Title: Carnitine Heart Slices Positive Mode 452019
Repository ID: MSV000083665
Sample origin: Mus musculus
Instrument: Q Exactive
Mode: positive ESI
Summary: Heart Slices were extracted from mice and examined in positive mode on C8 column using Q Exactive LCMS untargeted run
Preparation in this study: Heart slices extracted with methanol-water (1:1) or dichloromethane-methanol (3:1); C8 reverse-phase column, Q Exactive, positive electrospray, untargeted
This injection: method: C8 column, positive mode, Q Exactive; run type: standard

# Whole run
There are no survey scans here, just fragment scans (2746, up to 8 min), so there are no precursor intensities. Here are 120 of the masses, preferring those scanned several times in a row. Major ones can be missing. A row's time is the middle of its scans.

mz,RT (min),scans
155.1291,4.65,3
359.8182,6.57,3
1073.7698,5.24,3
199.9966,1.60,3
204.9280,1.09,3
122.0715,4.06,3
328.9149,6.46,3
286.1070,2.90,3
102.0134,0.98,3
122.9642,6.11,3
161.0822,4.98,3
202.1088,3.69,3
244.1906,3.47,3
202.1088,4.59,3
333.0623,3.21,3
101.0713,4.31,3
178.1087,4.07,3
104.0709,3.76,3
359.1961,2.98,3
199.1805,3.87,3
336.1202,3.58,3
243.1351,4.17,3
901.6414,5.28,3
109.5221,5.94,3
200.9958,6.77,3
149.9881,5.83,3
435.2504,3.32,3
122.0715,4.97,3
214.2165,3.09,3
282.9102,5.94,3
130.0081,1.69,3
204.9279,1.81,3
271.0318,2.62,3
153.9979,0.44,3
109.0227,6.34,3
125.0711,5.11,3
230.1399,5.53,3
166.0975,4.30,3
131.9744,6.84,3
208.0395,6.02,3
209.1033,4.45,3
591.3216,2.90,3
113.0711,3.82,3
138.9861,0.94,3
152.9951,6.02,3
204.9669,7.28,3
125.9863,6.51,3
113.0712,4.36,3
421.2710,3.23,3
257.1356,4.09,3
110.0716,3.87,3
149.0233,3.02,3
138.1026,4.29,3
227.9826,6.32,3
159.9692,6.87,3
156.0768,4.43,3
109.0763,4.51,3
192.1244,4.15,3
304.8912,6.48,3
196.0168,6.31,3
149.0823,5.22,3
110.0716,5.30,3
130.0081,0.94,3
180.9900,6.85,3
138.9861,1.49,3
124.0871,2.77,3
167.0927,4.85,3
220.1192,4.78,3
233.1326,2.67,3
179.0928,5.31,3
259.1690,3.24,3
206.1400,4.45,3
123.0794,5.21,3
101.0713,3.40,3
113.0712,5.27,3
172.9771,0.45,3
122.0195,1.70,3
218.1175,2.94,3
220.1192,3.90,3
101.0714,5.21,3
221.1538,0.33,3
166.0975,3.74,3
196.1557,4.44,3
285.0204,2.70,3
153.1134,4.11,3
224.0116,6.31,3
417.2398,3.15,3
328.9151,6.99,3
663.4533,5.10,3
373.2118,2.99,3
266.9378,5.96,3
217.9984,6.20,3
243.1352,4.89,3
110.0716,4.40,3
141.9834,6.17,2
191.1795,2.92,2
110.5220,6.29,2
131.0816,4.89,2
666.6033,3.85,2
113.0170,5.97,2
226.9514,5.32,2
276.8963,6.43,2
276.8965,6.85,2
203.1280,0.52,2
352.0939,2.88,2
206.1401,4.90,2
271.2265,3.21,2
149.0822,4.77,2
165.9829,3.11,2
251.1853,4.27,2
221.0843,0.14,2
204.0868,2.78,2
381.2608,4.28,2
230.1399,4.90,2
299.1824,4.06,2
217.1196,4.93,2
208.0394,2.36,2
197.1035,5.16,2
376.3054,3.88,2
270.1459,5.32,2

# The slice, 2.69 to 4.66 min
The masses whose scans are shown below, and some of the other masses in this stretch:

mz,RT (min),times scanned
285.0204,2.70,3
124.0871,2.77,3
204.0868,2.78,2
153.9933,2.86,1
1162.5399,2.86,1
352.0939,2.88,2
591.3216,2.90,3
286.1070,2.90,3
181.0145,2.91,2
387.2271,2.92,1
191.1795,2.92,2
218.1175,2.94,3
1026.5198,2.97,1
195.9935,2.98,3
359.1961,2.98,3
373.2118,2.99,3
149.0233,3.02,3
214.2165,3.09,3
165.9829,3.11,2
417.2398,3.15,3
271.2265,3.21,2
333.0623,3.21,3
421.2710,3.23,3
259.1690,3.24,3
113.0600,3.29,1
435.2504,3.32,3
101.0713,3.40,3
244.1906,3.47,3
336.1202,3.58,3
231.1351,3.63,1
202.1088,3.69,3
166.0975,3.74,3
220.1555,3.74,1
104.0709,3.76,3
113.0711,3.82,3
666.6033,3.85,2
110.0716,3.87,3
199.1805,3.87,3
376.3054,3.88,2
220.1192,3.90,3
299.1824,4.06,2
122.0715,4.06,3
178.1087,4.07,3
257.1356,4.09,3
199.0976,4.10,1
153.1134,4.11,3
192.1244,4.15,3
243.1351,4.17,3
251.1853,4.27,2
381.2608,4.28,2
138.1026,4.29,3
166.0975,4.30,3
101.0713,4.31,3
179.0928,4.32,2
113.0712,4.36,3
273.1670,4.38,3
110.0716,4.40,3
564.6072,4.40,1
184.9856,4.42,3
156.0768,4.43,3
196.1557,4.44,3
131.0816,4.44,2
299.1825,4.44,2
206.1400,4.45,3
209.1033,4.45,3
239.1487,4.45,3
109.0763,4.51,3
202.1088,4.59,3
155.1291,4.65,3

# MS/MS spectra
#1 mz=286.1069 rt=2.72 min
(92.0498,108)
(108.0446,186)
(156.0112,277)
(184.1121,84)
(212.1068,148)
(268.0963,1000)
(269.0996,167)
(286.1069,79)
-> Tentatively Coumarin 343, O=C(O)c1cc2cc3c4c(c2oc1=O)CCCN4CCC3 (C16H15NO4, [M+H]+). (p = 0.70). Class: Coumarins and derivatives.
Peak formulas, by exact mass: 92.0498: C6H6N+ | 108.0446: C6H6NO+ | 184.1121: C13H14N+ | 212.1068: C14H14NO+ | 268.0963: C16H14NO3+ | 286.1069: precursor
Possible structures for C16H15NO4 [M+H]+ (probability): 0.70 Coumarin 343, O=C(O)c1cc2cc3c4c(c2oc1=O)CCCN4CCC3 | 0.03 O=C(O)c1cc2c3c4c(cc2oc1=O)CCCN4CCC3 | 0.27 not listed

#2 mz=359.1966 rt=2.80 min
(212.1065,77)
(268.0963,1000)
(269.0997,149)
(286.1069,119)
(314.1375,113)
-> The ion is C20H27N2O4+. Much of the strong signal is not assigned to this ion.

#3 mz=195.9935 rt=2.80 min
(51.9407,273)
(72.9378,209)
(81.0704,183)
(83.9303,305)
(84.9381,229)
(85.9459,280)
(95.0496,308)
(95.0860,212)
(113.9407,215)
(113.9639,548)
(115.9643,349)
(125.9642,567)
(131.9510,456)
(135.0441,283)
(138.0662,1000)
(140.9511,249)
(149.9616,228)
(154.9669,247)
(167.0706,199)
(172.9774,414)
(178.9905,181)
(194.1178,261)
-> Reads as inorganic or metal-containing ion. (p = 0.80)

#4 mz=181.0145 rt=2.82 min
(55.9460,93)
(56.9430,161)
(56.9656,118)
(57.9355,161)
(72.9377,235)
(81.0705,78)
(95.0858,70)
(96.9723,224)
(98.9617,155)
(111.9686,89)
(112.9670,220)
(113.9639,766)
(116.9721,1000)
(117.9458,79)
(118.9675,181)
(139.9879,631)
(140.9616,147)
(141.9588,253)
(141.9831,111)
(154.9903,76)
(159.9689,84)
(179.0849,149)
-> Reads as inorganic or metal-containing ion. (p = 0.80)

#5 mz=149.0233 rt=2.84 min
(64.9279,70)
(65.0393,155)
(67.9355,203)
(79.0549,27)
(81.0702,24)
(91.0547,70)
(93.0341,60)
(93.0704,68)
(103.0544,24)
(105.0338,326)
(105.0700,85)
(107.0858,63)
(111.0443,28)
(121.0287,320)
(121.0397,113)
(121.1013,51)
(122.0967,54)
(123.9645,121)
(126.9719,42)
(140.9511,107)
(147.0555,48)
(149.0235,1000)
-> The ion is C8H5O3+.

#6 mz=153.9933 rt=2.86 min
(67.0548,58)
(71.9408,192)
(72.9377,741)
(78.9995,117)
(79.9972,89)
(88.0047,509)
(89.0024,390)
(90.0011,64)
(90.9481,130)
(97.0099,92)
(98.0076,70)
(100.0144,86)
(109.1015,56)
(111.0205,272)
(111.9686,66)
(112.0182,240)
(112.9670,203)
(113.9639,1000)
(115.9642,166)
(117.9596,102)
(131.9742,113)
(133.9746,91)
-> No annotation.

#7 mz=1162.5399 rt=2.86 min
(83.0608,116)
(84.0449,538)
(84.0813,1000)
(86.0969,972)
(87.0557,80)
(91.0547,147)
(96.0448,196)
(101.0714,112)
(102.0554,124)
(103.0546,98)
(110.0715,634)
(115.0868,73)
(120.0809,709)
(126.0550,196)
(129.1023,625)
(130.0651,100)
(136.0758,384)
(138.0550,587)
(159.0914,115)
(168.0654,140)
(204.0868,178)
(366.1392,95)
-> Small ions: 168.0654 C8H10NO3+, 159.0914 C10H11N2+, 138.0550 C7H8NO2+, 136.0758 C8H10NO+, 130.0651 C9H8N+, 129.1023 C6H13N2O+, 126.0550 C6H8NO2+, 120.0809 C8H10N+, 115.0868 C5H11N2O+, 110.0715 C5H8N3+, 103.0546 C8H7+, 102.0554 C4H8NO2+, 101.0714 C4H9N2O+, 96.0448 C5H6NO+, 91.0547 C7H7+, 87.0557 C3H7N2O+, 86.0969 C5H12N+, 84.0813 C5H10N+, 84.0449 C4H6NO+, 83.0608 C4H7N2+. Often a marker: 136.0758 (tyrosine immonium), 120.0809 (phenylalanine immonium), 110.0715 (histidine immonium); isomers are possible.

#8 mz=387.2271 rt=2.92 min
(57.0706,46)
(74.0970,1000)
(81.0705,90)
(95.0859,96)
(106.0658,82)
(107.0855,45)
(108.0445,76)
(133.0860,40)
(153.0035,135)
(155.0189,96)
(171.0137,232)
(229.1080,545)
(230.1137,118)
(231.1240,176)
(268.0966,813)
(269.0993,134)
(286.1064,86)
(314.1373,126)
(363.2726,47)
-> Small ions: 108.0445 C6H6NO+, 95.0859 C7H11+, 74.0970 C4H12N+.

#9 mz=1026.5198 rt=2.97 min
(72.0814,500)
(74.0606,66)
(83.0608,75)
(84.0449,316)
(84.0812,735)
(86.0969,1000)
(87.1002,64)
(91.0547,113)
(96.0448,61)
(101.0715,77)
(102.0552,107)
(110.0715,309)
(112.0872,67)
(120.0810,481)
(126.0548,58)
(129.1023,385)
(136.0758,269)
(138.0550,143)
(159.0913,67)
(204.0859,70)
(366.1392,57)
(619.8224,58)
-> Small ions: 159.0913 C10H11N2+, 138.0550 C7H8NO2+, 136.0758 C8H10NO+, 129.1023 C6H13N2O+, 126.0548 C6H8NO2+, 120.0810 C8H10N+, 112.0872 C5H10N3+, 110.0715 C5H8N3+, 102.0552 C4H8NO2+, 101.0715 C4H9N2O+, 96.0448 C5H6NO+, 91.0547 C7H7+, 86.0969 C5H12N+, 84.0812 C5H10N+, 84.0449 C4H6NO+, 83.0608 C4H7N2+, 74.0606 C3H8NO+. Often a marker: 136.0758 (tyrosine immonium), 120.0810 (phenylalanine immonium), 110.0715 (histidine immonium); isomers are possible.

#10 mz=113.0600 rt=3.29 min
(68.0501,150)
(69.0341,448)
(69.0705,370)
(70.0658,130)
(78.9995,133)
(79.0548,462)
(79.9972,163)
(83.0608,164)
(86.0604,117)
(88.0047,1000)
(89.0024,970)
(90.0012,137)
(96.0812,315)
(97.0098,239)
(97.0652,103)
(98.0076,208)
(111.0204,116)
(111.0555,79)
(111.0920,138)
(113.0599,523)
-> Neutral losses: CO2 to 69.0705. Small ions: 97.0652 C6H9O+, 83.0608 C4H7N2+, 79.0548 C6H7+.

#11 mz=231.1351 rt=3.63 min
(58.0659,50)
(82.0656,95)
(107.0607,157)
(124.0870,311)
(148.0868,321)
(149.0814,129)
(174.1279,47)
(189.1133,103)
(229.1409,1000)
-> The ion is C11H15N6+. This ion alone may not settle the call. (p = 0.94).
Peak formulas, by exact mass: 58.0659: C3H8N+ | 82.0656: C5H8N+ | 107.0607: C6H7N2+ | 124.0870: C6H10N3+ | 148.0868: C8H10N3+ | 149.0814: C7H9N4+ | 189.1133: C10H13N4+

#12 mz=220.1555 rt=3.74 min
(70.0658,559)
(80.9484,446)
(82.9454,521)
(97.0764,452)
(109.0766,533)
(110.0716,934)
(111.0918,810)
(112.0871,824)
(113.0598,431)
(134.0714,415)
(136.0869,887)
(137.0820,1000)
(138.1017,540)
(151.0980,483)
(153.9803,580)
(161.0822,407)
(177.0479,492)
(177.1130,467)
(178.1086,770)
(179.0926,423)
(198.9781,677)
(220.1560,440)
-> Best ion formula, uncertain: C11H18N5+. (p = 0.52).
Peak formulas, by exact mass: 70.0658: C4H8N+ | 97.0764: C5H9N2+ | 109.0766: C6H9N2+ | 110.0716: C5H8N3+ | 111.0918: C6H11N2+ | 112.0871: C5H10N3+ | 134.0714: C7H8N3+ | 136.0869: C7H10N3+ | 137.0820: C6H9N4+ | 138.1017: C7H12N3+ | 151.0980: C7H11N4+ | 161.0822: C8H9N4+ | 178.1086: C8H12N5+ | 220.1560: precursor

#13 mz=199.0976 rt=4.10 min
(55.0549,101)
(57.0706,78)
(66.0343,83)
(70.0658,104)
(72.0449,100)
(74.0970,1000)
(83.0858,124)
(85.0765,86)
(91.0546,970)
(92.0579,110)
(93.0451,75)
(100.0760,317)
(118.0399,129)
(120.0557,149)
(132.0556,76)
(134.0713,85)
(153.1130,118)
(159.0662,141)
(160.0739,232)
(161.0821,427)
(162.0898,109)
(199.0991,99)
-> Small ions: 159.0662 C8H7N4+, 132.0556 C7H6N3+, 120.0557 C6H6N3+, 118.0399 C6H4N3+, 93.0451 C5H5N2+, 91.0546 C7H7+, 83.0858 C6H11+, 66.0343 C4H4N+. Often a marker: 91.0546 (benzyl or tropylium); isomers are possible.

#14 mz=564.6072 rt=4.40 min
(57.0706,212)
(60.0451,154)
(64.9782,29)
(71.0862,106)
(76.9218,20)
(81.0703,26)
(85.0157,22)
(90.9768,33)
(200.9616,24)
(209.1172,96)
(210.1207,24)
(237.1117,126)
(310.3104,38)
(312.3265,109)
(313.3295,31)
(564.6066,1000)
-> Best ion formula, uncertain: C38H78NO+. (p = 0.81).
Peak formulas, by exact mass: 57.0706: C4H9+ | 60.0451: C2H6NO+ | 71.0862: C5H11+ | 81.0703: C6H9+ | 310.3104: C20H40NO+ | 312.3265: C20H42NO+ | 564.6066: precursor

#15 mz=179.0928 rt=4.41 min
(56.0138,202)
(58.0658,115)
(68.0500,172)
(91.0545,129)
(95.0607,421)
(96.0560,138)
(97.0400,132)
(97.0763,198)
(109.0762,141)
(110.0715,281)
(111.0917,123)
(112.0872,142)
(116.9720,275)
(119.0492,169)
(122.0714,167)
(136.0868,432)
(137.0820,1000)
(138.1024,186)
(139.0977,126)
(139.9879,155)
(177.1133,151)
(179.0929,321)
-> Ion C8H11N4O+, likely [M+H]+ of C8H10N4O; structure open. (p = 0.82).
Peak formulas, by exact mass: 56.0138: C2H2NO+ | 58.0658: C3H8N+ | 68.0500: C4H6N+ | 95.0607: C5H7N2+ | 96.0560: C4H6N3+ | 97.0400: C4H5N2O+ | 97.0763: C5H9N2+ | 109.0762: C6H9N2+ | 110.0715: C5H8N3+ | 111.0917: C6H11N2+ | 112.0872: C5H10N3+ | 122.0714: C6H8N3+ | 136.0868: C7H10N3+ | 137.0820: C6H9N4+ | 179.0929: precursor

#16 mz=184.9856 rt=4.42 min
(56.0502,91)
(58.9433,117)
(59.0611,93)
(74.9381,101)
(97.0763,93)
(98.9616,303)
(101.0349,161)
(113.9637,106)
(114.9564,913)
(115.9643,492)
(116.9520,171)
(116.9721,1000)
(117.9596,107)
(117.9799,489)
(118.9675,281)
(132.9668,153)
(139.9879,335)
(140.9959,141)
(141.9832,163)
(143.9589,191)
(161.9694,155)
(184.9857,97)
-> Reads as inorganic or metal-containing ion. (p = 0.80)

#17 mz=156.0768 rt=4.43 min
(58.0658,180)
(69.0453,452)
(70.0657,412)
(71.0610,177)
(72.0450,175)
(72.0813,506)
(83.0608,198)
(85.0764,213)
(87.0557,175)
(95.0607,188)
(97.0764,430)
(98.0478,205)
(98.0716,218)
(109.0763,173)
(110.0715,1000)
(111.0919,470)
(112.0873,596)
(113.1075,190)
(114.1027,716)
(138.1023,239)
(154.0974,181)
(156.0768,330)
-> Tentatively histidine, NC(Cc1c[nH]cn1)C(=O)O (C6H9N3O2, [M+H]+). (p = 0.65).
Peak formulas, by exact mass: 58.0658: C3H8N+ | 69.0453: C3H5N2+ | 70.0657: C4H8N+ | 71.0610: C3H7N2+ | 72.0450: C3H6NO+ | 72.0813: C4H10N+ | 83.0608: C4H7N2+ | 85.0764: C4H9N2+ | 87.0557: C3H7N2O+ | 95.0607: C5H7N2+ | 97.0764: C5H9N2+ | 98.0716: C4H8N3+ | 110.0715: C5H8N3+ | 112.0873: C5H10N3+ | 156.0768: precursor
Possible structures for C6H9N3O2 [M+H]+ (probability): 0.65 histidine, NC(Cc1c[nH]cn1)C(=O)O | 0.35 not listed

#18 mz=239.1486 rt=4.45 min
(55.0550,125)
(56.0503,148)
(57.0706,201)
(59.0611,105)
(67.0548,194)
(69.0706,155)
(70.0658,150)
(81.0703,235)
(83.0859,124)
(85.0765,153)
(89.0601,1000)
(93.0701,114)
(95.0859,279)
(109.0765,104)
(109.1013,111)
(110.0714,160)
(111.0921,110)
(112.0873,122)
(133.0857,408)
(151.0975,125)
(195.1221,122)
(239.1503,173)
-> Small ions: 151.0975 C7H11N4+, 133.0857 C6H13O3+, 112.0873 C5H10N3+, 111.0921 C6H11N2+, 110.0714 C5H8N3+, 95.0859 C7H11+, 93.0701 C7H9+, 89.0601 C4H9O2+, 85.0765 C4H9N2+, 83.0859 C6H11+, 81.0703 C6H9+. Often a marker: 133.0857 (polyethylene glycol unit), 110.0714 (histidine immonium), 89.0601 (polyethylene glycol unit); isomers are possible.

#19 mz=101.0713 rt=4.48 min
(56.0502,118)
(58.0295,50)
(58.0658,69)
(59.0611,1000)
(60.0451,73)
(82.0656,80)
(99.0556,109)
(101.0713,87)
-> Ion C4H9N2O+, likely [M+H]+ of C4H8N2O; structure open. (p = 0.82).
Peak formulas, by exact mass: 56.0502: C3H6N+ | 58.0295: C2H4NO+ | 58.0658: C3H8N+ | 59.0611: C2H7N2+ | 60.0451: C2H6NO+ | 101.0713: precursor

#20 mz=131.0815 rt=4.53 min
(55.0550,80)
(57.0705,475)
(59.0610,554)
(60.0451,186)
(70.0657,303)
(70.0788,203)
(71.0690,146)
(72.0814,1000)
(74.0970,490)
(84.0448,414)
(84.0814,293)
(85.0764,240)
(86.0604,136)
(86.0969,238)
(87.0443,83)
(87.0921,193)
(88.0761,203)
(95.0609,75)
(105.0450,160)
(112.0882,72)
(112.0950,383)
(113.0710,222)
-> Ion C5H11N2O2+, likely [M+H]+ of C5H10N2O2; structure open. (p = 0.81).
Peak formulas, by exact mass: 55.0550: C4H7+ | 57.0705: C4H9+ | 59.0610: C2H7N2+ | 60.0451: C2H6NO+ | 70.0657: C4H8N+ | 72.0814: C4H10N+ | 84.0448: C4H6NO+ | 85.0764: C4H9N2+ | 86.0604: C4H8NO+ | 87.0443: C4H7O2+ | 87.0921: C4H11N2+ | 88.0761: C4H10NO+ | 95.0609: C5H7N2+ | 113.0710: C5H9N2O+

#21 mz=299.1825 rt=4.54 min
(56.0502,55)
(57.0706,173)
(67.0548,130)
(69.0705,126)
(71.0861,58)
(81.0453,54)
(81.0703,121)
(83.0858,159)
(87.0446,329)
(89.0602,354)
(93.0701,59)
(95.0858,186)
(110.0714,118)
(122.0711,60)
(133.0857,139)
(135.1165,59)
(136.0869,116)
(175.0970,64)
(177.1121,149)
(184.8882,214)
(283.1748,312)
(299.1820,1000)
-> Best ion formula, uncertain: C14H28NaO5+. (p = 0.77).
Peak formulas, by exact mass: 57.0706: C4H9+ | 67.0548: C5H7+ | 69.0705: C5H9+ | 71.0861: C5H11+ | 81.0703: C6H9+ | 83.0858: C6H11+ | 87.0446: C4H7O2+ | 89.0602: C4H9O2+ | 93.0701: C7H9+ | 95.0858: C7H11+ | 133.0857: C6H13O3+ | 135.1165: C10H15+ | 175.0970: C8H15O4+ | 177.1121: C8H17O4+ | 299.1820: precursor
Possible structures for C14H28O5 [M+Na]+ (probability): 0.19 2,3,14-trihydroxytetradecanoic acid, O=C(O)C(O)C(O)CCCCCCCCCCCO | 0.81 not listed

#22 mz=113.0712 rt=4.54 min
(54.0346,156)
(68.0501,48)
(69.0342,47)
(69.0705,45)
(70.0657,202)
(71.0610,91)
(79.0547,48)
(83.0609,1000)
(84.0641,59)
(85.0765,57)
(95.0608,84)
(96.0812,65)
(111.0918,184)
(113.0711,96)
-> Appears at about the same time as scan 20, and the two masses fit one molecule, C5H10N2O2, as [M+H]+ there and [M+H-H2O]+ here. The ion is then C5H9N2O+.
Peak formulas, by exact mass: 54.0346: C3H4N+ | 68.0501: C4H6N+ | 69.0342: C4H5O+ | 70.0657: C4H8N+ | 71.0610: C3H7N2+ | 83.0609: C4H7N2+ | 85.0765: C4H9N2+ | 95.0608: C5H7N2+ | 113.0711: precursor
Possible structures for C5H8N2O [M+H]+ (probability): 0.05 2H-pyrimidin-1-ylmethanol, OCN1C=CC=NC1 | 0.05 3-(2-oxoethylamino)propanenitrile, N#CCCNCC=O | 0.90 not listed

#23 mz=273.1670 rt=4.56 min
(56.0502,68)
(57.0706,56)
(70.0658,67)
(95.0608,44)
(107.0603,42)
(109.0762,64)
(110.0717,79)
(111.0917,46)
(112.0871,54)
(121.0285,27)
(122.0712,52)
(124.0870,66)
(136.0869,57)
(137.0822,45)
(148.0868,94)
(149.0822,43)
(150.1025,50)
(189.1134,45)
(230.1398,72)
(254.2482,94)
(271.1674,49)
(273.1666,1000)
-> Small ions: 150.1025 C8H12N3+, 149.0822 C7H9N4+, 148.0868 C8H10N3+, 137.0822 C6H9N4+, 136.0869 C7H10N3+, 124.0870 C6H10N3+, 122.0712 C6H8N3+, 112.0871 C5H10N3+, 111.0917 C6H11N2+, 110.0717 C5H8N3+, 109.0762 C6H9N2+, 107.0603 C6H7N2+. Often a marker: 110.0717 (histidine immonium); isomers are possible.

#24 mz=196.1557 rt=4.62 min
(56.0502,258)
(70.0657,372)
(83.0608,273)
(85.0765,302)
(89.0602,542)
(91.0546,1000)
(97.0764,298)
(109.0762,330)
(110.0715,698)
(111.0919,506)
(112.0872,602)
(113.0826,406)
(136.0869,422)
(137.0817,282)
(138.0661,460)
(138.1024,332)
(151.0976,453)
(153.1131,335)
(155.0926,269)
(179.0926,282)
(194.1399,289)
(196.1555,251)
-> Best ion formula, uncertain: C9H18N5+. This scan alone may not settle the call. (p = 0.85).
Peak formulas, by exact mass: 56.0502: C3H6N+ | 70.0657: C4H8N+ | 83.0608: C4H7N2+ | 85.0765: C4H9N2+ | 97.0764: C5H9N2+ | 109.0762: C6H9N2+ | 110.0715: C5H8N3+ | 111.0919: C6H11N2+ | 112.0872: C5H10N3+ | 113.0826: C4H9N4+ | 136.0869: C7H10N3+ | 137.0817: C6H9N4+ | 138.1024: C7H12N3+ | 151.0976: C7H11N4+ | 153.1131: C7H13N4+ | 196.1555: precursor

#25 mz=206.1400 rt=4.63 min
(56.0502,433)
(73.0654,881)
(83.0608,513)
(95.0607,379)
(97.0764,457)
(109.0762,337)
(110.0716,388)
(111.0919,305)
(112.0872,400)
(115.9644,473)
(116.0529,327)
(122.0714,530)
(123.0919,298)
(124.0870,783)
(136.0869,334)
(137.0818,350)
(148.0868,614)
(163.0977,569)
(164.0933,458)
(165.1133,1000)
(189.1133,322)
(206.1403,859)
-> The ion is C10H16N5+. This scan alone may not settle the call. (p = 0.93).
Peak formulas, by exact mass: 56.0502: C3H6N+ | 83.0608: C4H7N2+ | 95.0607: C5H7N2+ | 97.0764: C5H9N2+ | 109.0762: C6H9N2+ | 110.0716: C5H8N3+ | 111.0919: C6H11N2+ | 112.0872: C5H10N3+ | 122.0714: C6H8N3+ | 123.0919: C7H11N2+ | 124.0870: C6H10N3+ | 136.0869: C7H10N3+ | 137.0818: C6H9N4+ | 148.0868: C8H10N3+ | 163.0977: C8H11N4+ | 164.0933: C7H10N5+ | 165.1133: C8H13N4+ | 189.1133: C10H13N4+ | 206.1403: precursor

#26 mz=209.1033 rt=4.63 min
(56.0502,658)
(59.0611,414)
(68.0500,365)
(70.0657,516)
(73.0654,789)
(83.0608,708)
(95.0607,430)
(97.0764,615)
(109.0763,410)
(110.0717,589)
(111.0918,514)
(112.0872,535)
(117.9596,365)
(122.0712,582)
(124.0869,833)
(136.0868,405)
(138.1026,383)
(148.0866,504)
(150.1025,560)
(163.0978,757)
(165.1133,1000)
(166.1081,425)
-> Best ion formula, uncertain: C9H13N4O2+. This scan alone may not settle the call. (p = 0.84).
Peak formulas, by exact mass: 56.0502: C3H6N+ | 59.0611: C2H7N2+ | 68.0500: C4H6N+ | 70.0657: C4H8N+ | 73.0654: C4H9O+ | 83.0608: C4H7N2+ | 95.0607: C5H7N2+ | 97.0764: C5H9N2+ | 109.0763: C6H9N2+ | 110.0717: C5H8N3+ | 111.0918: C6H11N2+ | 112.0872: C5H10N3+ | 122.0712: C6H8N3+ | 124.0869: C6H10N3+ | 136.0868: C7H10N3+ | 138.1026: C7H12N3+ | 148.0866: C8H10N3+ | 150.1025: C8H12N3+ | 163.0978: C8H11N4+ | 165.1133: C8H13N4+

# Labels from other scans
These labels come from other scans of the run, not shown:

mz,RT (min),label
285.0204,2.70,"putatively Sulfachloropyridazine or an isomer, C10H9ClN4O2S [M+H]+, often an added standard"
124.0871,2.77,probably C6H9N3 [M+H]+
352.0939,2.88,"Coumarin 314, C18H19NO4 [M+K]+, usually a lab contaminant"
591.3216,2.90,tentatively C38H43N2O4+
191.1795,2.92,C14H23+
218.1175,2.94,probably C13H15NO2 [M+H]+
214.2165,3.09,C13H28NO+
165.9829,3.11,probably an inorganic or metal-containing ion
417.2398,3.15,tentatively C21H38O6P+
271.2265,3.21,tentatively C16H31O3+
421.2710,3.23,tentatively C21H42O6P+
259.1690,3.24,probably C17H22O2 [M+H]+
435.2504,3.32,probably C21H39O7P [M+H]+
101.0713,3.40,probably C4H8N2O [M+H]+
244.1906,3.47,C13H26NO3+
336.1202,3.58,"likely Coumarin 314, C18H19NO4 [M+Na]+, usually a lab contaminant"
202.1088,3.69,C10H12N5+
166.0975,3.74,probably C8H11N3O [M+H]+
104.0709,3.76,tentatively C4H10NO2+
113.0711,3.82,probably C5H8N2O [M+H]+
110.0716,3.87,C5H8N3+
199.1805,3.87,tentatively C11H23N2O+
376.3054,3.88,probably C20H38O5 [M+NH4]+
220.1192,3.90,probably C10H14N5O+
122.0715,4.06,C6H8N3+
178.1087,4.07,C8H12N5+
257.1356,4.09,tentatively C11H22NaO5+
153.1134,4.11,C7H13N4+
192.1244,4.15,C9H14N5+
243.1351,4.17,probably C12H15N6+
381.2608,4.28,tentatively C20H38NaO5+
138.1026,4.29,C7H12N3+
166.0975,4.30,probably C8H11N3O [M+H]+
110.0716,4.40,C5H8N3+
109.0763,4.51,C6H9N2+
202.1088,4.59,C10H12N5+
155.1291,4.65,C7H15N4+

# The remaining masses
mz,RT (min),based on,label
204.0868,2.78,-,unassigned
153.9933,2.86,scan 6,unassigned
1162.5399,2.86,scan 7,unassigned
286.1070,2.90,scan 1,"tentatively Coumarin 343, C16H15NO4 [M+H]+, usually a lab contaminant"
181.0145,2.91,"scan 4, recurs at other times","probably an inorganic or metal-containing ion (perhaps background, or a peak's tail)"
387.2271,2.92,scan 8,unassigned
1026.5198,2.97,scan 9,unassigned
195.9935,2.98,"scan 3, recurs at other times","probably an inorganic or metal-containing ion (perhaps background, or a peak's tail)"
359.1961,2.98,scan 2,probably C20H27N2O4+ (the spectrum may be mixed)
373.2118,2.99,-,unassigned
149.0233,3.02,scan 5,probably C8H5O3+
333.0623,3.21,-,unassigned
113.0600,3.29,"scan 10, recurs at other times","unassigned (perhaps background, or a peak's tail)"
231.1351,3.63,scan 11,probably C11H15N6+
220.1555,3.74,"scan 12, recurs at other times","tentatively C11H18N5+ (perhaps background, or a peak's tail)"
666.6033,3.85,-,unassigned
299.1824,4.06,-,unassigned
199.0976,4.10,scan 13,unassigned
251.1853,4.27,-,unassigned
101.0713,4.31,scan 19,probably C4H8N2O [M+H]+
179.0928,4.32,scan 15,probably C8H10N4O [M+H]+
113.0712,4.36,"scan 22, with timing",probably [M+H-H2O]+ of the molecule that gives 131.0816 (C5H10N2O2)
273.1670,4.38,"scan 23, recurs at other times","unassigned (perhaps background, or a peak's tail)"
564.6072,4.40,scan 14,tentatively C38H78NO+
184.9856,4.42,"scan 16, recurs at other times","probably an inorganic or metal-containing ion (perhaps background, or a peak's tail)"
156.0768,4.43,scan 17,"tentatively histidine, C6H9N3O2 [M+H]+"
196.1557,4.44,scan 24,tentatively C9H18N5+
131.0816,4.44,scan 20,probably C5H10N2O2 [M+H]+
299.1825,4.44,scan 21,tentatively C14H28NaO5+
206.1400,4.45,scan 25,probably C10H16N5+
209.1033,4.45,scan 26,tentatively C9H13N4O2+
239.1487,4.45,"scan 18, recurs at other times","unassigned (perhaps background, or a peak's tail)"

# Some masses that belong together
- At 4.44 min, 2 masses probably come from one molecule, C5H10N2O2: 131.0816 [M+H]+ and 113.0712 [M+H-H2O]+.